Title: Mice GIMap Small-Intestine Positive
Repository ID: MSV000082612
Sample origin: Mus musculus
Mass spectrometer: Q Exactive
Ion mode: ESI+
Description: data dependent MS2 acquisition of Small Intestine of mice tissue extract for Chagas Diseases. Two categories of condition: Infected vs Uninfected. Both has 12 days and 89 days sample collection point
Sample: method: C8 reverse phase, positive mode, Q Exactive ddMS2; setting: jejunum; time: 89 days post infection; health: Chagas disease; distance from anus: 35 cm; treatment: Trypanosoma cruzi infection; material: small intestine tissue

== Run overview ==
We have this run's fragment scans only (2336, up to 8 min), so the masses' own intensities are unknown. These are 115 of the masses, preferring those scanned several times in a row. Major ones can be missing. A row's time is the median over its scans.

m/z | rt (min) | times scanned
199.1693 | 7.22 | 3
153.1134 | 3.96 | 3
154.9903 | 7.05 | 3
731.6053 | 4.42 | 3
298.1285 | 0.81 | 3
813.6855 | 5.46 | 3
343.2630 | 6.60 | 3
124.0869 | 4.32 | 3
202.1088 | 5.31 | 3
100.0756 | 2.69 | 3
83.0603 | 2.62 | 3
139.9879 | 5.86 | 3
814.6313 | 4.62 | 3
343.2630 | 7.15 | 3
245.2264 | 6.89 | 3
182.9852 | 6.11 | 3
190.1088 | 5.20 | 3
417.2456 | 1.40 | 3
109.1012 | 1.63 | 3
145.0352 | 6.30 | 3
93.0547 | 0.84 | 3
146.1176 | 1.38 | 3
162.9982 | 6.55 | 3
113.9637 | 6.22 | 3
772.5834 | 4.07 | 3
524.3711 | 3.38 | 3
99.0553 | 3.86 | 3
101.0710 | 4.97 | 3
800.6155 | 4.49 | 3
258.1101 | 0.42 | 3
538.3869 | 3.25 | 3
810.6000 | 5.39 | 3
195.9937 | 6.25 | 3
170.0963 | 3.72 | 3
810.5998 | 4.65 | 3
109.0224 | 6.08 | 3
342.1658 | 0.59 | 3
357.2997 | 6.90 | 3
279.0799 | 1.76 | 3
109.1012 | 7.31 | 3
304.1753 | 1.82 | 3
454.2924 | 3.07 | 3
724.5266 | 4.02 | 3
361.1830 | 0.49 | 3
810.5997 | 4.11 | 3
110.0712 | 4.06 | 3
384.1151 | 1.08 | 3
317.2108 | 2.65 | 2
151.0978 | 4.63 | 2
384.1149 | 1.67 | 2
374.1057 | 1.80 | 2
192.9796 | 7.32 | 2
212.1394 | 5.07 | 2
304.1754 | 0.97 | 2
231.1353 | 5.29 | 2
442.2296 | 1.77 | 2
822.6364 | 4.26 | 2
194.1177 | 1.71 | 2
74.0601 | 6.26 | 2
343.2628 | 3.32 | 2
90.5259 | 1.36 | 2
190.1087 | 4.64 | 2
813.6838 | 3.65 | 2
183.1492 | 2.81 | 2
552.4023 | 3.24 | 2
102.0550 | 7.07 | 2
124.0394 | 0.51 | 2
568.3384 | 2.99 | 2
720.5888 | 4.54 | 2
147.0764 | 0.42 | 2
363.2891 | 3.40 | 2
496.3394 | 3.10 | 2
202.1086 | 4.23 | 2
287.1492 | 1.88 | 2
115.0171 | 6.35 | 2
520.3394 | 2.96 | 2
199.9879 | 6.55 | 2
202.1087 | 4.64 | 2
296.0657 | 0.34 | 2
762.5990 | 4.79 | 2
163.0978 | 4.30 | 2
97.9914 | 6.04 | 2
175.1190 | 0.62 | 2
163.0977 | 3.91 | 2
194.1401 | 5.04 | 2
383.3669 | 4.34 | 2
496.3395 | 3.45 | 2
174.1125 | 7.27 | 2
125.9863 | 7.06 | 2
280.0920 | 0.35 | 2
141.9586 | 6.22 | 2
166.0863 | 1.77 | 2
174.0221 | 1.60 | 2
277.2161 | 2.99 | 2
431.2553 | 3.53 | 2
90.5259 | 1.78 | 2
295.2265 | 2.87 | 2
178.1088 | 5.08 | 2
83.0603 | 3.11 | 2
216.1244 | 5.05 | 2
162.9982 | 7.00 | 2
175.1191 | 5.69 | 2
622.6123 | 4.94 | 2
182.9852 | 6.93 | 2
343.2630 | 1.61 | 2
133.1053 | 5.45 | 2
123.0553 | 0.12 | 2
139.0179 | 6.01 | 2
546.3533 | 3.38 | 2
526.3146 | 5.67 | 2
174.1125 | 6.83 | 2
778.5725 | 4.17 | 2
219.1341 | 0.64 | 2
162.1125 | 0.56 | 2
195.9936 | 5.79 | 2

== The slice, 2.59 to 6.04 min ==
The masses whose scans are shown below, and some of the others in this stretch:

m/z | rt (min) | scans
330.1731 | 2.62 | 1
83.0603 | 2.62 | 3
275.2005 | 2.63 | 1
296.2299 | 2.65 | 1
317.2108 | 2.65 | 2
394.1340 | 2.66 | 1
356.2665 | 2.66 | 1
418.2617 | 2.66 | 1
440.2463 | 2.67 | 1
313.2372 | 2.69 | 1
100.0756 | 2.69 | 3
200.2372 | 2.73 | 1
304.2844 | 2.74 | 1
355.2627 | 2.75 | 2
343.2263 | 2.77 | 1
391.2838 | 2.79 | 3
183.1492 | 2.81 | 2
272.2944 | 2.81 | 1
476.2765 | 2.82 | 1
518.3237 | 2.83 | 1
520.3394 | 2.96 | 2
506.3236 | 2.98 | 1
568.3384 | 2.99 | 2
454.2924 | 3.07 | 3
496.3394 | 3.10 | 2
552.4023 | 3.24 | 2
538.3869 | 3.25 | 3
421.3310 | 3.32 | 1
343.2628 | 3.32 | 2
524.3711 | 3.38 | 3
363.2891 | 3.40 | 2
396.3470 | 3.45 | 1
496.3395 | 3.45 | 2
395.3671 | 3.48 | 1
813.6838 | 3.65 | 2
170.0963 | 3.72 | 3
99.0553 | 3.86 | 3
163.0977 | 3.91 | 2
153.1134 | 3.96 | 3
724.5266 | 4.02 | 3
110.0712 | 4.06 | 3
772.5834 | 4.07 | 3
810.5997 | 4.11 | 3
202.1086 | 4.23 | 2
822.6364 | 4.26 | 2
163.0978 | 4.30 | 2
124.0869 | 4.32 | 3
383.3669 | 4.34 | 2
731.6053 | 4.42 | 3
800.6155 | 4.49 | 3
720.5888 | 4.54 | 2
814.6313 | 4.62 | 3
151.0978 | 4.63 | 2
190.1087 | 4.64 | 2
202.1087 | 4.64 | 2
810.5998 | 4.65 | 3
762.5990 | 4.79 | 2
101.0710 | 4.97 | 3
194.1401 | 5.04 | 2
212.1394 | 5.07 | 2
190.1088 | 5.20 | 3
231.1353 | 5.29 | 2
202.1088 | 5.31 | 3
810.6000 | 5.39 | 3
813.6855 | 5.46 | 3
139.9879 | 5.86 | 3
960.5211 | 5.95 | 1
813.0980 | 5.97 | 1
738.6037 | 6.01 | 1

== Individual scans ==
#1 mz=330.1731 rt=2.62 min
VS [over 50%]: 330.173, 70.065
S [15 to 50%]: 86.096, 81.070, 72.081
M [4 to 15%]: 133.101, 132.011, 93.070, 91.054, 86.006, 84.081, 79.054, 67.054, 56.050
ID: Ion formula probably C16H28NO4S+. (p = 0.69).
Peak assignments:
  330.173: precursor
  133.101: C10H13+ (loss of C6H15NO4S)
  132.011: C4H6NO2S+ (loss of C12H22O2)
  93.070: C7H9+
  91.054: C7H7+
  86.096: C5H12N+
  86.006: C3H4NS+
  84.081: C5H10N+
  81.070: C6H9+
  79.054: C6H7+
  72.081: C4H10N+
  70.065: C4H8N+
  67.054: C5H7+
  56.050: C3H6N+

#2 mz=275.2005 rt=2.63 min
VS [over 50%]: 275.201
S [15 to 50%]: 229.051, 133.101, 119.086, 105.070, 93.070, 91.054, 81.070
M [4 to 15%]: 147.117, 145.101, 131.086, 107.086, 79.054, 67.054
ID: Formula only (level 4): ion C18H27O2+; adduct uncertain.
Peak assignments:
  275.201: precursor
  147.117: C11H15+ (loss of C7H12O2)
  145.101: C11H13+ (loss of C7H14O2)
  133.101: C10H13+ (loss of C8H14O2)
  131.086: C10H11+ (loss of C8H16O2)
  119.086: C9H11+ (loss of C9H16O2)
  107.086: C8H11+ (loss of C10H16O2)
  105.070: C8H9+ (loss of C10H18O2)
  93.070: C7H9+ (loss of C11H18O2)
  91.054: C7H7+ (loss of C11H20O2)
  81.070: C6H9+ (loss of C12H18O2)
  79.054: C6H7+ (loss of C12H20O2)
  67.054: C5H7+

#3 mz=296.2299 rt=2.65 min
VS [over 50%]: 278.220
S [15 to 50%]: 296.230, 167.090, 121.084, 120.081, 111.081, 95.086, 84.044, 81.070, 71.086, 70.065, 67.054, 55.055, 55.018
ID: Mass differences fit H2O to 278.220. Small ions: 95.086 C7H11+, 84.044 C4H6NO+, 81.070 C6H9+, 71.086 C5H11+, 70.065 C4H8N+, 67.054 C5H7+, 55.055 C4H7+, 55.018 C3H3O+.

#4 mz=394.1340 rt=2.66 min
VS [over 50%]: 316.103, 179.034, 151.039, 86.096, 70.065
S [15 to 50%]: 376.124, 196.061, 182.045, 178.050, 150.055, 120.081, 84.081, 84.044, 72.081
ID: The ion is C15H24NO11+. (p = 1.00).
Peak assignments:
  376.124: C15H22NO10+ (loss of H2O)
  316.103: C13H18NO8+ (loss of C2H6O3)
  196.061: C9H10NO4+ (loss of C6H14O7)
  182.045: C8H8NO4+
  179.034: C9H7O4+
  178.050: C9H8NO3+
  151.039: C8H7O3+
  150.055: C8H8NO2+
  120.081: C8H10N+
  86.096: C5H12N+
  84.081: C5H10N+
  84.044: C4H6NO+
  72.081: C4H10N+
  70.065: C4H8N+

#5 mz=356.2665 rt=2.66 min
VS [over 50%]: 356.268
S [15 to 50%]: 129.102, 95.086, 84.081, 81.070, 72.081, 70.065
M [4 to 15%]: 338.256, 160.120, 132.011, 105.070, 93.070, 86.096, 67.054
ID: Ranked ion formulas (unconfirmed): C17H34N5O3+, score 0.14. Mass differences fit H2O to 338.256. Small ions: 129.102 C6H13N2O+, 105.070 C8H9+, 95.086 C7H11+, 93.070 C7H9+, 86.096 C5H12N+, 84.081 C5H10N+, 81.070 C6H9+, 72.081 C4H10N+, 70.065 C4H8N+, 67.054 C5H7+.

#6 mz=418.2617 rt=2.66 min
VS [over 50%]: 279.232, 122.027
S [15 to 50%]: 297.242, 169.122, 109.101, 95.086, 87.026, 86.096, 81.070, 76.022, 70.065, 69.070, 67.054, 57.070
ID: Ion C21H40NO5S+, likely [M+H]+ of C21H39NO5S; structure open. (p = 0.89).
Peak assignments:
  297.242: C18H33O3+ (loss of C3H7NO2S)
  279.232: C18H31O2+ (loss of C3H9NO3S)
  169.122: C10H17O2+
  122.027: C3H8NO2S+
  109.101: C8H13+
  95.086: C7H11+
  87.026: C4H7S+
  86.096: C5H12N+
  81.070: C6H9+
  76.022: C2H6NS+
  70.065: C4H8N+
  69.070: C5H9+
  67.054: C5H7+
  57.070: C4H9+

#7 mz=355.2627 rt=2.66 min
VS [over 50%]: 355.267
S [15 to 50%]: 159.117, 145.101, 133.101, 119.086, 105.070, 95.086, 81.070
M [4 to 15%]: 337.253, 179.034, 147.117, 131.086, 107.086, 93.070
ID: Mass differences fit H2O to 337.253. Small ions: 159.117 C12H15+, 147.117 C11H15+, 145.101 C11H13+, 133.101 C10H13+, 131.086 C10H11+, 119.086 C9H11+, 107.086 C8H11+, 105.070 C8H9+, 95.086 C7H11+, 93.070 C7H9+, 81.070 C6H9+.

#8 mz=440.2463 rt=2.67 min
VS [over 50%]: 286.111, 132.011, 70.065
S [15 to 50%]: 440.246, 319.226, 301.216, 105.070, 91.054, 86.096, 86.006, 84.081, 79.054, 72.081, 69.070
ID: The ion is C23H38NO5S+. (p = 0.91).
Peak assignments:
  440.246: precursor
  319.226: C20H31O3+ (loss of C3H7NO2S)
  301.216: C20H29O2+ (loss of C3H9NO3S)
  286.111: C13H20NO4S+ (loss of C10H18O)
  132.011: C4H6NO2S+
  105.070: C8H9+
  91.054: C7H7+
  86.096: C5H12N+
  86.006: C3H4NS+
  84.081: C5H10N+
  79.054: C6H7+
  72.081: C4H10N+
  70.065: C4H8N+
  69.070: C5H9+

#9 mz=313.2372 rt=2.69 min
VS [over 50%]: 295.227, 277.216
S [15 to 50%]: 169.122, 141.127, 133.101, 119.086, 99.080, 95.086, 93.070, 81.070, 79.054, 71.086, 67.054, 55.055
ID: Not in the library, but it fragments like FA 18:3;O offset by +18.0106 = +H2O. Ion formula C18H33O4+. The formula is firmer than the structure.
Peak assignments:
  295.227: C18H31O3+ (loss of H2O)
  277.216: C18H29O2+ (loss of 2 H2O)
  169.122: C10H17O2+ (loss of C8H16O2)
  141.127: C9H17O+ (loss of C9H16O3)
  133.101: C10H13+
  119.086: C9H11+
  99.080: C6H11O+
  95.086: C7H11+
  93.070: C7H9+
  81.070: C6H9+
  79.054: C6H7+
  71.086: C5H11+
  67.054: C5H7+
  55.055: C4H7+

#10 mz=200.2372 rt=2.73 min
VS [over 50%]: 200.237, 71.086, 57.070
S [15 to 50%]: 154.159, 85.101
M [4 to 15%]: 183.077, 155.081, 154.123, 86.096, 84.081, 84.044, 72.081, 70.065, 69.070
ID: The ion is C13H30N+. (p = 1.00).
Peak assignments:
  200.237: precursor
  86.096: C5H12N+ (loss of C8H18)
  85.101: C6H13+ (loss of C7H17N)
  72.081: C4H10N+ (loss of C9H20)
  71.086: C5H11+ (loss of C8H19N)
  69.070: C5H9+
  57.070: C4H9+ (loss of C9H21N)

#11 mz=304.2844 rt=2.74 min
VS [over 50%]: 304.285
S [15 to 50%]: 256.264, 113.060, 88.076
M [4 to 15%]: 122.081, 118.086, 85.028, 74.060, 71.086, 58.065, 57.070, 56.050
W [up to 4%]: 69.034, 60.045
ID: The ion is C17H38NO3+. (p = 0.99).
Peak assignments:
  304.285: precursor
  256.264: C16H34NO+ (loss of CH4O2)
  122.081: C4H12NO3+ (loss of C13H26)
  118.086: C5H12NO2+ (loss of C12H26O)
  113.060: C6H9O2+
  88.076: C4H10NO+
  85.028: C4H5O2+
  74.060: C3H8NO+
  71.086: C5H11+
  69.034: C4H5O+
  60.045: C2H6NO+
  58.065: C3H8N+
  57.070: C4H9+
  56.050: C3H6N+

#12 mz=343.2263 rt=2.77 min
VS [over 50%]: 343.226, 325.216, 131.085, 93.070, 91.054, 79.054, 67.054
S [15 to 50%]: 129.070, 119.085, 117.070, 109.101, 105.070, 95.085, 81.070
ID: The ion is C22H31O3+. (p = 1.00).
Peak assignments:
  343.226: precursor
  325.216: C22H29O2+ (loss of H2O)
  131.085: C10H11+
  129.070: C10H9+
  119.085: C9H11+
  117.070: C9H9+
  109.101: C8H13+
  105.070: C8H9+
  95.085: C7H11+
  93.070: C7H9+
  91.054: C7H7+
  81.070: C6H9+
  79.054: C6H7+
  67.054: C5H7+

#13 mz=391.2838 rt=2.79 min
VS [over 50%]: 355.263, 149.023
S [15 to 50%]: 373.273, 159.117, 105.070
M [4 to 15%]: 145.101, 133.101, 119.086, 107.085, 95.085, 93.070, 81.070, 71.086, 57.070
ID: The ion is C24H39O4+. (p = 1.00).
Peak assignments:
  373.273: C24H37O3+ (loss of H2O)
  355.263: C24H35O2+ (loss of 2 H2O)
  159.117: C12H15+
  149.023: C8H5O3+
  145.101: C11H13+
  133.101: C10H13+
  119.086: C9H11+
  107.085: C8H11+
  105.070: C8H9+
  95.085: C7H11+
  93.070: C7H9+
  81.070: C6H9+
  71.086: C5H11+
  57.070: C4H9+

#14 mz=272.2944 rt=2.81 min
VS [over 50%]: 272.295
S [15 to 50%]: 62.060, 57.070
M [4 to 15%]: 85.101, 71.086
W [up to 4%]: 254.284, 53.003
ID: Ion C17H38NO+, likely [M+H]+ of C17H37NO; structure open. (p = 0.99).
Peak assignments:
  272.295: precursor
  254.284: C17H36N+ (loss of H2O)
  85.101: C6H13+ (loss of C11H25NO)
  71.086: C5H11+
  62.060: C2H8NO+
  57.070: C4H9+
Candidates for C17H37NO [M+H]+, with the chance of each:
  CCCCCCCCCCCCCC(C)NCCO (in silico), p=12%
  2-pentadecoxyethanamine, CCCCCCCCCCCCCCCOCCN, p=10%
  none of these, p=78%

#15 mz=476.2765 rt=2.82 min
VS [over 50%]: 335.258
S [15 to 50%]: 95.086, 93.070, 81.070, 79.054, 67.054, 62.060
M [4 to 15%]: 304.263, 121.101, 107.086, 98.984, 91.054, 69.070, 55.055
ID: Fragments are those of a lysophosphatidylethanolamine. Mass fits LPE 18:3, C23H42NO7P, as [M+H]+. The chain is known only by its carbons and double bonds.
Peak assignments:
  335.258: C21H35O3+ (loss of C2H8NO4P)
  304.263: C20H34NO+ (loss of C3H9O6P)
  121.101: C9H13+
  107.086: C8H11+
  98.984: H4O4P+
  95.086: C7H11+
  93.070: C7H9+
  91.054: C7H7+
  81.070: C6H9+
  79.054: C6H7+
  69.070: C5H9+
  67.054: C5H7+
  62.060: C2H8NO+
  55.055: C4H7+

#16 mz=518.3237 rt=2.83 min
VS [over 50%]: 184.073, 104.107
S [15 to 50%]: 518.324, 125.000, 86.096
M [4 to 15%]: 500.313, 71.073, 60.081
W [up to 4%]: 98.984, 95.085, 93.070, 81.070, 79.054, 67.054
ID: Level 3: LPC 18:3 | C26H48NO7P | [M+H]+.
Peak assignments:
  518.324: precursor
  500.313: C26H47NO6P+ (loss of H2O)
  184.073: C5H15NO4P+
  125.000: C2H6O4P+
  104.107: C5H14NO+
  86.096: C5H12N+
  60.081: C3H10N+

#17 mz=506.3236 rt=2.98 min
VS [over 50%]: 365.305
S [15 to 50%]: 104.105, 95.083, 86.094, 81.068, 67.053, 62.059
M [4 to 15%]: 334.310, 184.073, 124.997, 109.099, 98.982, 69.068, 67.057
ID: The ion is C25H49NO7P+. A better scan would help confirm this.

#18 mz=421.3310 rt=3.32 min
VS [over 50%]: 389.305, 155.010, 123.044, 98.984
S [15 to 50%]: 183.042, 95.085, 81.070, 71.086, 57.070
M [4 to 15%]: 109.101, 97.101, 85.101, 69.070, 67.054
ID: Ion C26H45O4+, likely [M+H]+ of C26H44O4; structure open. (p = 0.91).
Peak assignments:
  389.305: C25H41O3+ (loss of CH4O)
  123.044: C7H7O2+
  109.101: C8H13+
  97.101: C7H13+
  95.085: C7H11+
  85.101: C6H13+
  81.070: C6H9+
  71.086: C5H11+
  69.070: C5H9+
  67.054: C5H7+
  57.070: C4H9+

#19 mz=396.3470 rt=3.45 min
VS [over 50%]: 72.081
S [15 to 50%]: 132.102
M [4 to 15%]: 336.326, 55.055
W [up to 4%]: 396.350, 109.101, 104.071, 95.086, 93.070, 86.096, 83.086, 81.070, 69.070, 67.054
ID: Likely the lipid FA 18:1 amide of leucine (C24H45NO3, [M+H]+). (p = 0.73).
Peak assignments:
  396.350: precursor
  336.326: C22H42NO+ (loss of C2H4O2)
  132.102: C6H14NO2+
  72.081: C4H10N+
  55.055: C4H7+

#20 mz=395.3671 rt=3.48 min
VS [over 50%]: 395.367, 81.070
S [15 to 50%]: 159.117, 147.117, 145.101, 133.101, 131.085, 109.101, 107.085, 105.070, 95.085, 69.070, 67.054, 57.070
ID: The ion is C29H47+. (p = 0.96). Likely class: Steroids and steroid derivatives. A better scan would help confirm this.
Peak assignments:
  395.367: precursor
  159.117: C12H15+
  147.117: C11H15+
  145.101: C11H13+
  133.101: C10H13+
  131.085: C10H11+
  109.101: C8H13+
  107.085: C8H11+
  105.070: C8H9+
  95.085: C7H11+
  81.070: C6H9+
  69.070: C5H9+
  67.054: C5H7+
  57.070: C4H9+

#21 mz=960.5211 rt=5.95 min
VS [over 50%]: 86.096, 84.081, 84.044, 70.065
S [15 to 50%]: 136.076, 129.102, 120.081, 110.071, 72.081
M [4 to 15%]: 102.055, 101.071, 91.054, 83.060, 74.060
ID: Ion formula probably C49H70N9O11+. The call may need more than this one scan. (p = 0.53).
Peak assignments:
  136.076: C8H10NO+
  129.102: C6H13N2O+
  120.081: C8H10N+
  110.071: C5H8N3+
  102.055: C4H8NO2+
  101.071: C4H9N2O+
  91.054: C7H7+
  86.096: C5H12N+
  84.081: C5H10N+
  84.044: C4H6NO+
  83.060: C4H7N2+
  74.060: C3H8NO+
  72.081: C4H10N+
  70.065: C4H8N+

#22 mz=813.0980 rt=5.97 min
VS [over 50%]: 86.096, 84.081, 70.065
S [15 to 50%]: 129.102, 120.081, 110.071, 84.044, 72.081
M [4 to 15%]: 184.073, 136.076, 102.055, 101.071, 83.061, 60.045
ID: Small ions: 136.076 C8H10NO+, 129.102 C6H13N2O+, 120.081 C8H10N+, 110.071 C5H8N3+, 102.055 C4H8NO2+, 101.071 C4H9N2O+, 86.096 C5H12N+, 84.081 C5H10N+, 84.044 C4H6NO+, 83.061 C4H7N2+, 72.081 C4H10N+, 70.065 C4H8N+, 60.045 C2H6NO+.

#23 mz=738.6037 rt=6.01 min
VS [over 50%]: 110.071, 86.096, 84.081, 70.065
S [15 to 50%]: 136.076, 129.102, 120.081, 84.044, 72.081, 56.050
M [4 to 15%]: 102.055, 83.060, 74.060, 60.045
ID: Small ions: 136.076 C8H10NO+, 129.102 C6H13N2O+, 120.081 C8H10N+, 110.071 C5H8N3+, 102.055 C4H8NO2+, 86.096 C5H12N+, 84.081 C5H10N+, 84.044 C4H6NO+, 83.060 C4H7N2+, 74.060 C3H8NO+, 72.081 C4H10N+, 70.065 C4H8N+, 60.045 C2H6NO+, 56.050 C3H6N+.

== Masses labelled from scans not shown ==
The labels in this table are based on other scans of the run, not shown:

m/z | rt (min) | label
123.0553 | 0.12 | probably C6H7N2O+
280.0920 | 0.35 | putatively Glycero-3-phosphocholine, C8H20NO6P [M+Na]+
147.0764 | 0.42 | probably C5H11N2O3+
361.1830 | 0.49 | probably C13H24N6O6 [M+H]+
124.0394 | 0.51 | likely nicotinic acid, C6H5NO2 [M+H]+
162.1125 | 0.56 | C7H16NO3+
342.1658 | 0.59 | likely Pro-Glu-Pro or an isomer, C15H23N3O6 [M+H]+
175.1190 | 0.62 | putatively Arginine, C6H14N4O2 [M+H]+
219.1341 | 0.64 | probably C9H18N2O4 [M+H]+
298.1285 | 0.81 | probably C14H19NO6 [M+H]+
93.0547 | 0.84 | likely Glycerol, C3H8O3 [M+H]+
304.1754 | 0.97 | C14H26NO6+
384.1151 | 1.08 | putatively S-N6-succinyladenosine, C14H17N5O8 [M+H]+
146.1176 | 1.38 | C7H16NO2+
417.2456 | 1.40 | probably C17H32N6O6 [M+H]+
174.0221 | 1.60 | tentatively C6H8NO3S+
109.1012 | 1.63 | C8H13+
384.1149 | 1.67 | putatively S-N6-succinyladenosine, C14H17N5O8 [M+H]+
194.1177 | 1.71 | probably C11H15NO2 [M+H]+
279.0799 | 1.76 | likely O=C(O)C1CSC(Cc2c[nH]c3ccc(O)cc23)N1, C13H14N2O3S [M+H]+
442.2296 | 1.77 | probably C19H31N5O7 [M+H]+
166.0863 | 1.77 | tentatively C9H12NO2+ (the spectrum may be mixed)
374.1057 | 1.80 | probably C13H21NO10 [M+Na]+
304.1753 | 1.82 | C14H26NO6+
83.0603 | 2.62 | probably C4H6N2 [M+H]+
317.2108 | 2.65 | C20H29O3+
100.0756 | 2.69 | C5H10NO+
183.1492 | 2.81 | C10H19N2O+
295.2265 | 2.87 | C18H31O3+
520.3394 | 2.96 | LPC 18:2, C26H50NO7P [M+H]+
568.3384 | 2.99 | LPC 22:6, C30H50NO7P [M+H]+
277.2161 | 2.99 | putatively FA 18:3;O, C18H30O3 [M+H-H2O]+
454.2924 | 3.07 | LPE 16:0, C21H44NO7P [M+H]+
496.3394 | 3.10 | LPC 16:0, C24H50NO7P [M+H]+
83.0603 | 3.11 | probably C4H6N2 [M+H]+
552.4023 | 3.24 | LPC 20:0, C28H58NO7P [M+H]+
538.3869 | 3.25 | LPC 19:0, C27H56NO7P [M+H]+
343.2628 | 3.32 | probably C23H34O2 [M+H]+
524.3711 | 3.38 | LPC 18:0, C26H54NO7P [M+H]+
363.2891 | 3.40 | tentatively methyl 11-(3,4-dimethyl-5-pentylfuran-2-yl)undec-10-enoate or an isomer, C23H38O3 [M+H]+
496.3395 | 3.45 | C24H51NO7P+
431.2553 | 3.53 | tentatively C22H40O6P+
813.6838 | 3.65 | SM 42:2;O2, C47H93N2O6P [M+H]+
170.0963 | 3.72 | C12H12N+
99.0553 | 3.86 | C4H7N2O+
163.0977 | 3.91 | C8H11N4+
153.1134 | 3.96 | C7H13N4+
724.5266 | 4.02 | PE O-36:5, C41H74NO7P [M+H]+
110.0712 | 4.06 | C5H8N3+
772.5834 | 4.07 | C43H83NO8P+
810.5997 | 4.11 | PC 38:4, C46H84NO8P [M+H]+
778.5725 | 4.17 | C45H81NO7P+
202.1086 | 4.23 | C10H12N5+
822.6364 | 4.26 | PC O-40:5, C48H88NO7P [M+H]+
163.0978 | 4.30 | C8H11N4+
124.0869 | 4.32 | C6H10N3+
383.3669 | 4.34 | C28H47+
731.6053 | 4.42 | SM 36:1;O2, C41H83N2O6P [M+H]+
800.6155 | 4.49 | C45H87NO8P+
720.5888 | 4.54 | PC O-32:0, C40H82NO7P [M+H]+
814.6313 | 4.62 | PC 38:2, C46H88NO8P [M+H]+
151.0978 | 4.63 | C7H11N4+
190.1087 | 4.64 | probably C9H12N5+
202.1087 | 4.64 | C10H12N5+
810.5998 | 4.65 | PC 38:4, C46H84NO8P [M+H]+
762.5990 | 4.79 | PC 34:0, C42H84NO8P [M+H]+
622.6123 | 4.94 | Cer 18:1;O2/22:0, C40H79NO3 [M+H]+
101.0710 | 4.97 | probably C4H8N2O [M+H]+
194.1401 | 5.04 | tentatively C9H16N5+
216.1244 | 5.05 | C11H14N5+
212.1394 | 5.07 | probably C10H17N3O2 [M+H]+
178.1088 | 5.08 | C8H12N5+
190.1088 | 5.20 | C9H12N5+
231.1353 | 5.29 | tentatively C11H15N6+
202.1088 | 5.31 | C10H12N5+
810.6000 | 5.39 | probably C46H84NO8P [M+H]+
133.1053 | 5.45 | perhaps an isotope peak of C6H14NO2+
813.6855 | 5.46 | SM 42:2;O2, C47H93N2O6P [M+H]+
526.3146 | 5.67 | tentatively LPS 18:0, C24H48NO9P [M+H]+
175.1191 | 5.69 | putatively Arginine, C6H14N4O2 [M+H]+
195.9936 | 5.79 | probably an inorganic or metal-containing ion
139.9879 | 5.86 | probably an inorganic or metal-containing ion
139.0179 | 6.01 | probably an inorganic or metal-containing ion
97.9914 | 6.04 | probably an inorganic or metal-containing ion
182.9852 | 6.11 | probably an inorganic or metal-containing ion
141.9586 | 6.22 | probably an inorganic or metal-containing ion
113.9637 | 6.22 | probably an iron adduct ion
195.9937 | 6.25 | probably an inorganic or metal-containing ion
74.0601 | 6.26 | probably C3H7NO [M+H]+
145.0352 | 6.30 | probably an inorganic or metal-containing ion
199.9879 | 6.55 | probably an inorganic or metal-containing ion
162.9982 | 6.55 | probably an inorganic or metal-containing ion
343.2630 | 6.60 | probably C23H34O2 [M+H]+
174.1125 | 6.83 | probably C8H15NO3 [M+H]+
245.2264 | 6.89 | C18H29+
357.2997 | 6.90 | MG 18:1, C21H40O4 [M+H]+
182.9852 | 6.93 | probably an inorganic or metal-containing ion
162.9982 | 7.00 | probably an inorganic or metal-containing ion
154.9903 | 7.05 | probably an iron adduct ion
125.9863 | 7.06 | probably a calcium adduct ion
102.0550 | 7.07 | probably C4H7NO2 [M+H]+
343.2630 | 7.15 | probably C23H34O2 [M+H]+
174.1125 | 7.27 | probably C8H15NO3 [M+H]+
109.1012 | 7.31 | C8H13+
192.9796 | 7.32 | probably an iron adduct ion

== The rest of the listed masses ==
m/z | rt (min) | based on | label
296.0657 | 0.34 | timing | probably [M+K]+ of the molecule that gives 280.0920 (putatively Glycero-3-phosphocholine)
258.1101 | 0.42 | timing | probably [M+H]+ of the molecule that gives 280.0920 (putatively Glycero-3-phosphocholine)
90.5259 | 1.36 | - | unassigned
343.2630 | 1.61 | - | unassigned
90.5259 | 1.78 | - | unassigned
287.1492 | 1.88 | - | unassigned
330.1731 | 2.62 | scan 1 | tentatively C16H28NO4S+
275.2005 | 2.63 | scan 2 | C18H27O2+
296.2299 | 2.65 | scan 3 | unassigned
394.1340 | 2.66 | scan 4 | C15H24NO11+
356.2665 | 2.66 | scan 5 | unassigned
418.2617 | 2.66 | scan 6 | probably C21H39NO5S [M+H]+
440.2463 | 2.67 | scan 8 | C23H38NO5S+
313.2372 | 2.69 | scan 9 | C18H33O4+
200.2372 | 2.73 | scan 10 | C13H30N+
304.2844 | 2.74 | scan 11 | C17H38NO3+
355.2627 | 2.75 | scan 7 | unassigned
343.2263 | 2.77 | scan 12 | C22H31O3+
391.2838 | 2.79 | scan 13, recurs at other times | C24H39O4+ (perhaps background, or a peak's tail)
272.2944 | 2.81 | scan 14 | probably C17H37NO [M+H]+
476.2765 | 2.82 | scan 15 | LPE 18:3, C23H42NO7P [M+H]+
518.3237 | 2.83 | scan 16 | LPC 18:3, C26H48NO7P [M+H]+
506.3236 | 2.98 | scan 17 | probably C25H49NO7P+
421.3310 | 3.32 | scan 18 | probably C26H44O4 [M+H]+
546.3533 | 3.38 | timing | probably [M+Na]+ of the molecule that gives 524.3711 (LPC 18:0)
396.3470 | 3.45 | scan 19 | likely FA 18:1 amide of leucine, C24H45NO3 [M+H]+
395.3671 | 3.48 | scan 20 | probably C29H47+
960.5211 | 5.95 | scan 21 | tentatively C49H70N9O11+
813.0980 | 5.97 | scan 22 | unassigned
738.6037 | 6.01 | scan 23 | unassigned
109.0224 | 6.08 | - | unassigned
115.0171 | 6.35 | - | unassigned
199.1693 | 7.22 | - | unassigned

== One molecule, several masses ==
- At 0.35 min, 3 masses probably come from one molecule, putatively Glycero-3-phosphocholine (C8H20NO6P): 280.0920 [M+Na]+, 258.1101 [M+H]+ and 296.0657 [M+K]+.
- At 3.38 min, 2 masses probably come from one molecule, LPC 18:0 (C26H54NO7P): 524.3711 [M+H]+ and 546.3533 [M+Na]+.